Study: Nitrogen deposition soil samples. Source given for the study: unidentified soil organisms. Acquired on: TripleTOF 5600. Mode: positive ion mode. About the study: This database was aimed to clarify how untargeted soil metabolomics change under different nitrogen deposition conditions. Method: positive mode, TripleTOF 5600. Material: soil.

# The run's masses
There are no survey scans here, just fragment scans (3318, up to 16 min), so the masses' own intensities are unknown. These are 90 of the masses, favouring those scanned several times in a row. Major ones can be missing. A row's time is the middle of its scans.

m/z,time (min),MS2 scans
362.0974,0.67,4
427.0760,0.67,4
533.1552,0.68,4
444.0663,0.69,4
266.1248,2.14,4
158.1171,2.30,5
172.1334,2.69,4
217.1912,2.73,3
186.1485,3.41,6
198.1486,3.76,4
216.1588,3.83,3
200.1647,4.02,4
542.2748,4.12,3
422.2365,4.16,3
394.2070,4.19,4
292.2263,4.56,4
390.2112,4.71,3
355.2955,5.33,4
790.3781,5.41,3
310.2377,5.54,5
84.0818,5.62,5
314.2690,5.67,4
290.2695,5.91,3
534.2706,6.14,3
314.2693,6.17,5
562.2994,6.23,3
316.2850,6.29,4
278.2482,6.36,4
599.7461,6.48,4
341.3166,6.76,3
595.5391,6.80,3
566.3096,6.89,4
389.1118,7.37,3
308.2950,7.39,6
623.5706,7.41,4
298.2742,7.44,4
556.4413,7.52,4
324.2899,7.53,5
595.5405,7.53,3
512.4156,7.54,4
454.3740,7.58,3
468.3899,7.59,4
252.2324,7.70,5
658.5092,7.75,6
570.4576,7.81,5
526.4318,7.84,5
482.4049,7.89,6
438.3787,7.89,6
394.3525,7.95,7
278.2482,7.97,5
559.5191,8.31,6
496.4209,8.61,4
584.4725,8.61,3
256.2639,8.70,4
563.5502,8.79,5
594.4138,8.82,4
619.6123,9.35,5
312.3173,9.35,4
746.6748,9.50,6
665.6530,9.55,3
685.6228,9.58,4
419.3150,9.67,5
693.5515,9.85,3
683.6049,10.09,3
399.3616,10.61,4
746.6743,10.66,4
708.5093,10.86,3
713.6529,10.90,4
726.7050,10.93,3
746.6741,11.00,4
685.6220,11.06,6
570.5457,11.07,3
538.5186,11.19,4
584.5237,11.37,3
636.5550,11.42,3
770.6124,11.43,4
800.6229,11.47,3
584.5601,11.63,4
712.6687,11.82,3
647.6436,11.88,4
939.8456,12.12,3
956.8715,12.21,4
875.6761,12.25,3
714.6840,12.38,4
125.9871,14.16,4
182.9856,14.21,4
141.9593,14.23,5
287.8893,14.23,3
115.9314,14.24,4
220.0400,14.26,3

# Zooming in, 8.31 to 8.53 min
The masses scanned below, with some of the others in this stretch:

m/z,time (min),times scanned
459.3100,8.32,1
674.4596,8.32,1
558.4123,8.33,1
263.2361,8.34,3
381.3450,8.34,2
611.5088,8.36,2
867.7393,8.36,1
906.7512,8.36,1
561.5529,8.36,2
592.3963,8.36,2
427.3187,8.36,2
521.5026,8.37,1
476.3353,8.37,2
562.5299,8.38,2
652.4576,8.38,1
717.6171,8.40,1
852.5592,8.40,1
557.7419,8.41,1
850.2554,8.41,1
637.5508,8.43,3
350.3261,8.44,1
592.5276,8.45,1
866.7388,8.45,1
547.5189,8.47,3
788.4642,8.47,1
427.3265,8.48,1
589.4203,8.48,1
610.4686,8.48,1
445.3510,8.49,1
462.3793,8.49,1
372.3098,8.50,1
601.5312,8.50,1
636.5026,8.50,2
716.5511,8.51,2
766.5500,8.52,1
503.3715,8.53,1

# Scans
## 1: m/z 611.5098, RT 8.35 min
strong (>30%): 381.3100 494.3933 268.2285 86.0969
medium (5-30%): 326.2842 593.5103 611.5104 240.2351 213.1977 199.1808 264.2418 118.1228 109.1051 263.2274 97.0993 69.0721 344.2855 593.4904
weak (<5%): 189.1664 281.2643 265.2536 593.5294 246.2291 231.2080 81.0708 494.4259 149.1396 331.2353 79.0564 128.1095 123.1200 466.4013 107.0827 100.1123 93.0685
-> Low-mass fragments fit 118.1228 C6H16NO+, 86.0969 C5H12N+. Commonly read as 86.0969 (leucine or isoleucine immonium), though other structures fit. No confident formula. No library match.

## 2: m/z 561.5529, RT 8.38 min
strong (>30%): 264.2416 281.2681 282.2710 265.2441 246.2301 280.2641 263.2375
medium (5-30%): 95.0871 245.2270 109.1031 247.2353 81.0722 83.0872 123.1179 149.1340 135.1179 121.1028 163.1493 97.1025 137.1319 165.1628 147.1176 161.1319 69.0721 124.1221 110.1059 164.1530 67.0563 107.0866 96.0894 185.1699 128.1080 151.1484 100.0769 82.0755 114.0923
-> Low-mass fragments fit 163.1493 C12H19+, 151.1484 C11H19+, 149.1340 C11H17+, 147.1176 C11H15+, 135.1179 C10H15+, 123.1179 C9H15+, 121.1028 C9H13+, 107.0866 C8H11+, 100.0769 C5H10NO+, 97.1025 C7H13+, 95.0871 C7H11+, 83.0872 C6H11+. No confident formula. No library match.

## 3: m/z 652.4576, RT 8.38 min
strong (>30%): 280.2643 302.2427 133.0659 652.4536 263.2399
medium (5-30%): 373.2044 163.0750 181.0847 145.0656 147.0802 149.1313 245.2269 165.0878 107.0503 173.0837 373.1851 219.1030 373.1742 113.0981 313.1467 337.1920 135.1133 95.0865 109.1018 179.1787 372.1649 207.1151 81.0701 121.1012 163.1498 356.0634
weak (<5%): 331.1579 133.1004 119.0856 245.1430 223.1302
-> Low-mass fragments fit 163.1498 C12H19+, 109.1018 C8H13+, 95.0865 C7H11+, 81.0701 C6H9+. No confident formula. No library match.

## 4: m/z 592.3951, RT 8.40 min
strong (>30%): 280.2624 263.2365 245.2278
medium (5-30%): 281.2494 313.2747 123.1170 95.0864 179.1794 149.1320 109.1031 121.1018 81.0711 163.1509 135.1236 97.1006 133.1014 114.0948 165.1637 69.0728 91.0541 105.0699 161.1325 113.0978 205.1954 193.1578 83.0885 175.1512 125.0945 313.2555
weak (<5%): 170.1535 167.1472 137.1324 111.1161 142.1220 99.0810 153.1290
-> Low-mass fragments fit 133.1014 C10H13+, 121.1018 C9H13+, 113.0978 C7H13O+, 97.1006 C7H13+, 95.0864 C7H11+, 81.0711 C6H9+. No confident formula. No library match.

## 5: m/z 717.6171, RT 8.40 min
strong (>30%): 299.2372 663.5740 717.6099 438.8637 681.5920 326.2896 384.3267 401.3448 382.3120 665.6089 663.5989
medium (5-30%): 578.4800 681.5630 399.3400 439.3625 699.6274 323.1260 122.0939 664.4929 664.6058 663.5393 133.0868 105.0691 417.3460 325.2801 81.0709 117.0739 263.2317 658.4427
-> Ion formula probably C44H81N2O5+. This scan alone may not settle the call. Confidence 0.71.
Peak assignments:
717.6099 C44H81N2O5+ precursor
681.5920 C44H77N2O3+ (2 H2O lost)
663.5740 C40H75N2O5+ (C4H6 lost)
578.4800 C35H64NO5+
417.3460 C26H45N2O2+
401.3448 C27H45O2+
399.3400 C26H43N2O+
384.3267 C26H42NO+
382.3120 C26H40NO+
299.2372 C21H31O+
263.2317 C13H31N2O3+
105.0691 C8H9+
81.0709 C6H9+

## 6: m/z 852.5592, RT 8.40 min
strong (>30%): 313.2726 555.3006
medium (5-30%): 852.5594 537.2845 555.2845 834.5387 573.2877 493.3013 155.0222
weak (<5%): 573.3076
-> Ion formula probably C43H83NO13P+. Confidence 0.74.
Peak assignments:
852.5594 C43H83NO13P+ precursor
573.3076 C25H50O12P+
537.2845 C25H46O10P+
493.3013 C24H45O10+
313.2726 C19H37O3+

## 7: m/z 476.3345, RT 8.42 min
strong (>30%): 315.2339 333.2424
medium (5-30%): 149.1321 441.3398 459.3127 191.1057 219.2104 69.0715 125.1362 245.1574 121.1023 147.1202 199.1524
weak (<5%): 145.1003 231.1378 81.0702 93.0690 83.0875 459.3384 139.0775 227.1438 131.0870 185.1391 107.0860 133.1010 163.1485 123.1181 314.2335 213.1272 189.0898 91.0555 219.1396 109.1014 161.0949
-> Tentatively Chaxine B, CC(C)C(C)C=CC(C)C1CCC2C(=CC(=O)OC3(C)CCC(O)CC3=O)C(=O)CCC21C or a related isomer (C28H42O5, [M+NH4]+). Confidence 0.51.
Peak assignments:
459.3127 C28H43O5+ (NH3 lost)
333.2424 C21H33O3+
315.2339 C21H31O2+
231.1378 C15H19O2+
219.2104 C16H27+
191.1057 C12H15O2+
149.1321 C11H17+
145.1003 C11H13+
121.1023 C9H13+
81.0702 C6H9+
69.0715 C5H9+
Chance of each structure for C28H42O5 [M+NH4]+:
Chaxine B, CC(C)C(C)C=CC(C)C1CCC2C(=CC(=O)OC3(C)CCC(O)CC3=O)C(=O)CCC21C 41%
CC(C)C(C)C=CC(C)C1CCC2C(=CC(=O)OC3CCC(C)(O)C(=O)C3)C(=O)CCC21C 6%
none of these 53%

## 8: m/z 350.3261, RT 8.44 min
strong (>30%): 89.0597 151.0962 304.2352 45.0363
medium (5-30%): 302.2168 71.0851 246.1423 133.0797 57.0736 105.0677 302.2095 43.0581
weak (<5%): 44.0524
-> Low-mass fragments fit 89.0597 C4H9O2+, 71.0851 C5H11+. Commonly read as 89.0597 (polyethylene glycol unit), though other structures fit. No confident formula. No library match.

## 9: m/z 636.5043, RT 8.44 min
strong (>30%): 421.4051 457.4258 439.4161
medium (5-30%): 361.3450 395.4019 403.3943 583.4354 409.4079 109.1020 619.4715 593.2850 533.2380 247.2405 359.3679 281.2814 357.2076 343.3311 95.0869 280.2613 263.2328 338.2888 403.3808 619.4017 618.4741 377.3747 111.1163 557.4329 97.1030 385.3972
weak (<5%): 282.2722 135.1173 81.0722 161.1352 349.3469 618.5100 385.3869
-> C34H70NO9+; most likely C34H66O9 as [M+NH4]+. No structure assigned.

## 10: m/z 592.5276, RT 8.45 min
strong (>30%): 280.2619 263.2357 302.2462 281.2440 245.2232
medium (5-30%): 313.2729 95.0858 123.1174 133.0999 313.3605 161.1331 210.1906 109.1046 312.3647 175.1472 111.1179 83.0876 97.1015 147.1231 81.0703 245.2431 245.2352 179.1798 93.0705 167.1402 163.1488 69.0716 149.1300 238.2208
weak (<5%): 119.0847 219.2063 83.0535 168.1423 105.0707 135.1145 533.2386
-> Low-mass fragments fit 163.1488 C12H19+, 161.1331 C12H17+, 147.1231 C5H15N4O+, 123.1174 C9H15+, 111.1179 C8H15+, 97.1015 C7H13+, 95.0858 C7H11+, 93.0705 C7H9+, 81.0703 C6H9+. No confident formula. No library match.

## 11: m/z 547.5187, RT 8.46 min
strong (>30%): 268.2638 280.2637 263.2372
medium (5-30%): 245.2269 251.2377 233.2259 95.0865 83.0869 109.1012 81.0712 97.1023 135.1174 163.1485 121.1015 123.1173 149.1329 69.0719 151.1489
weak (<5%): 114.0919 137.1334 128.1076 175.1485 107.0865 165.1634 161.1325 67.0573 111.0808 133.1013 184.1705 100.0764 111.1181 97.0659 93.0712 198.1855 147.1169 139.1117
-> Low-mass fragments fit 163.1485 C12H19+, 151.1489 C11H19+, 149.1329 C11H17+, 135.1174 C10H15+, 123.1173 C9H15+, 121.1015 C9H13+, 97.1023 C7H13+, 95.0865 C7H11+, 83.0869 C6H11+, 81.0712 C6H9+. Candidate ion formulas, none certain: C35H67N2O2+, score 0.49. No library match.

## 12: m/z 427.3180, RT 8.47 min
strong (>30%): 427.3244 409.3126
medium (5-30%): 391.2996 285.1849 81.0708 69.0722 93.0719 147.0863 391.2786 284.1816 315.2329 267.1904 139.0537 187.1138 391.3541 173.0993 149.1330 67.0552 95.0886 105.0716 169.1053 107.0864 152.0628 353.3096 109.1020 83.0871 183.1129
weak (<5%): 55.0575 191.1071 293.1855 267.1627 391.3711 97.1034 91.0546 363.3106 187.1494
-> Ion formula probably C28H43O3+. This scan alone may not settle the call. Confidence 0.75.
Peak assignments:
427.3244 C28H43O3+ precursor
409.3126 C28H41O2+ (H2O lost)
391.2996 C28H39O+ (2 H2O lost)
315.2329 C21H31O2+
285.1849 C19H25O2+
191.1071 C12H15O2+
187.1494 C14H19+
187.1138 C13H15O+
149.1330 C11H17+
139.0537 C11H7+
109.1020 C8H13+
107.0864 C8H11+
105.0716 C8H9+
91.0546 C7H7+
83.0871 C6H11+
81.0708 C6H9+
67.0552 C5H7+

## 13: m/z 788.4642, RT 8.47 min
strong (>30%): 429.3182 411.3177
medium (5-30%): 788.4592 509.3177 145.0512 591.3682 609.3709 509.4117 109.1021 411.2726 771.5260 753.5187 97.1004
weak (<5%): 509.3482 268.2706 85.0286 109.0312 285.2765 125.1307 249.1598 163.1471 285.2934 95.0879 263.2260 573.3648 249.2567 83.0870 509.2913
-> Low-mass fragments fit 109.1021 C8H13+, 97.1004 C7H13+. No confident formula. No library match.

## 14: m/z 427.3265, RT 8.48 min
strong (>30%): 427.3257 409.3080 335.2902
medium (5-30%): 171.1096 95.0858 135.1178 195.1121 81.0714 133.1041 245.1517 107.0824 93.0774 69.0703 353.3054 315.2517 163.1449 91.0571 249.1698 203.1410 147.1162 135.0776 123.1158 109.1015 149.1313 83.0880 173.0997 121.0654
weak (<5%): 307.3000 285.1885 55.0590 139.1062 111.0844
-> Low-mass fragments fit 135.1178 C10H15+, 109.1015 C8H13+, 95.0858 C7H11+, 81.0714 C6H9+, 69.0703 C5H9+. No confident formula. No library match.

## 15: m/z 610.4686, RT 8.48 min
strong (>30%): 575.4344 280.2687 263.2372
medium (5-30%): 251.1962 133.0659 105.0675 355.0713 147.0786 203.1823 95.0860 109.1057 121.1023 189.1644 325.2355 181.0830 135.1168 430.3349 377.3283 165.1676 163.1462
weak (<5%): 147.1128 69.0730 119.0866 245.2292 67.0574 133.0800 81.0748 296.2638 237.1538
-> Ion formula probably C35H64NO7+. Confidence 0.58.
Peak assignments:
575.4344 C35H59O6+ (H2O + NH3 lost)
377.3283 C21H45O5+
325.2355 C19H33O4+
263.2372 C18H31O+
245.2292 C18H29+
189.1644 C14H21+
135.1168 C10H15+
133.0659 C9H9O+
121.1023 C9H13+
119.0866 C9H11+
95.0860 C7H11+
Chance of each structure for C35H60O7 [M+NH4]+:
CCCCCCCCCCCCC(O)C1CCC(C(O)CCCCC(=O)CC2CCCC(CC3=CC(C)OC3=O)O2)O1 20%
CCCCCCCCCCCCC(O)C1CCC(C(O)CCCCCC(=O)CC2CCC(CC3=CC(C)OC3=O)O2)O1 15%
CCCCCCCCC(O)C1CCC(C2CCC(C(O)CCCCC(=O)CCCCCCCC3=CC(C)OC3=O)O2)O1 9%
CCCCCCCCCCCCC(O)C1CCC(C(O)CCCCCC(=O)C=CCCC(O)CC2=CC(C)OC2=O)O1 5%
none of these 51%

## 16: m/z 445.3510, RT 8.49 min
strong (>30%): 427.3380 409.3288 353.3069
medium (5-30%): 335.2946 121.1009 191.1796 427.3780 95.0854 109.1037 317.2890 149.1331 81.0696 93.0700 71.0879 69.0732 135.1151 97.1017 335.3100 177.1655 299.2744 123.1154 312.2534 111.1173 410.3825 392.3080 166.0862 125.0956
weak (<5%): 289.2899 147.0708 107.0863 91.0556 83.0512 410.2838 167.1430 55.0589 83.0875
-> Composition C25H49O6+; not identified further. Confidence 0.99.
Peak assignments:
409.3288 C25H45O4+ (2 H2O lost)
353.3069 C22H41O3+ (C3H8O3 lost)
335.2946 C22H39O2+
299.2744 C22H35+
191.1796 C14H23+
177.1655 C13H21+
149.1331 C11H17+
125.0956 C8H13O+
121.1009 C9H13+
111.1173 C8H15+
107.0863 C8H11+
97.1017 C7H13+
95.0854 C7H11+
93.0700 C7H9+
91.0556 C7H7+
81.0696 C6H9+

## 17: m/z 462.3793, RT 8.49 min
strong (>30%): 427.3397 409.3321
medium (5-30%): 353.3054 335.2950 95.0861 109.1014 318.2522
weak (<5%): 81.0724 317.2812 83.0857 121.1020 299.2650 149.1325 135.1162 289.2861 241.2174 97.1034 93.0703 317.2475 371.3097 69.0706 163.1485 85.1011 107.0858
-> Likely the lipid MG 22:1;O2 (C25H48O6, [M+NH4]+). Confidence 0.74.
Peak assignments:
427.3397 C25H47O5+ (H2O + NH3 lost)
409.3321 C25H45O4+ (2 H2O + NH3 lost)
353.3054 C22H41O3+
335.2950 C22H39O2+
109.1014 C8H13+
95.0861 C7H11+

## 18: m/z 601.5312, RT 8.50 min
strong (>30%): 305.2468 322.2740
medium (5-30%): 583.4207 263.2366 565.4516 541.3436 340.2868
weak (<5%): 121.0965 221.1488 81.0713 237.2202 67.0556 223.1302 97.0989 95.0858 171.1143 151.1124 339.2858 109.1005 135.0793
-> Candidate ion formulas, none certain: C38H69N2O3+, score 0.72. Assuming C38H69N2O3+: assigned product ions: 340.2868 C20H38NO3+, 322.2740 C20H36NO2+, 305.2468 C20H33O2+, 263.2366 C18H31O+, 121.0965 C4H13N2O2+, 81.0713 C6H9+. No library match.

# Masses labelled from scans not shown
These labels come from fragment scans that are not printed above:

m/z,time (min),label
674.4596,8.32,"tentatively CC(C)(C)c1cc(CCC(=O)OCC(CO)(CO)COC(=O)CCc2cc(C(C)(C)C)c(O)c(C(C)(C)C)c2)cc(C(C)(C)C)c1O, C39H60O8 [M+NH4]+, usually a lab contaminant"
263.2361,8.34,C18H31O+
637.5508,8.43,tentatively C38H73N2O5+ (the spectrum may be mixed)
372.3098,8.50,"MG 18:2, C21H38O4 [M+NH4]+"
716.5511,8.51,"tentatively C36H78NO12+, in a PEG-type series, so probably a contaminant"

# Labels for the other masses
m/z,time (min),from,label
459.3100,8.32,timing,probably [M+H]+ of the molecule that gives 476.3353 (tentatively Chaxine B or an isomer)
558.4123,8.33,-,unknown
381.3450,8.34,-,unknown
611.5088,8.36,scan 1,unknown
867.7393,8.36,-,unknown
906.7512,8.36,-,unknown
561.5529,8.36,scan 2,unknown
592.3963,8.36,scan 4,unknown
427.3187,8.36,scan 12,tentatively C28H43O3+
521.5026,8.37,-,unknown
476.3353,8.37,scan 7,"tentatively Chaxine B or an isomer, C28H42O5 [M+NH4]+"
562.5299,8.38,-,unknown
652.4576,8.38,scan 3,unknown
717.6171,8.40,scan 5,tentatively C44H81N2O5+
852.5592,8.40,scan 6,tentatively C43H83NO13P+
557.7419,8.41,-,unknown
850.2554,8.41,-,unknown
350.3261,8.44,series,"probably an ethoxylated polymer, in a series 44.026 Da apart in neutral mass"
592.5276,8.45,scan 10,unknown
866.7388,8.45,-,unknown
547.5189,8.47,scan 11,unknown
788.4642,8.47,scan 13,unknown
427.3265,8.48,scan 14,unknown
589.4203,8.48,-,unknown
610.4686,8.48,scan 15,tentatively C35H64NO7+
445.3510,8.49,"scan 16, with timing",probably [M+H]+ of the molecule that gives 462.3793 (likely MG 22:1;O2)
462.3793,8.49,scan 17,"likely MG 22:1;O2, C25H48O6 [M+NH4]+"
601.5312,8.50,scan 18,unknown
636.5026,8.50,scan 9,probably C34H66O9 [M+NH4]+
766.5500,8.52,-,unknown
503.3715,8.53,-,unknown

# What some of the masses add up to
- At 8.37 min, 2 masses probably come from one molecule, tentatively Chaxine B or an isomer (C28H42O5): 476.3353 [M+NH4]+ and 459.3100 [M+H]+.
- At 8.49 min, 2 masses probably come from one molecule, likely MG 22:1;O2 (C25H48O6): 462.3793 [M+NH4]+ and 445.3510 [M+H]+.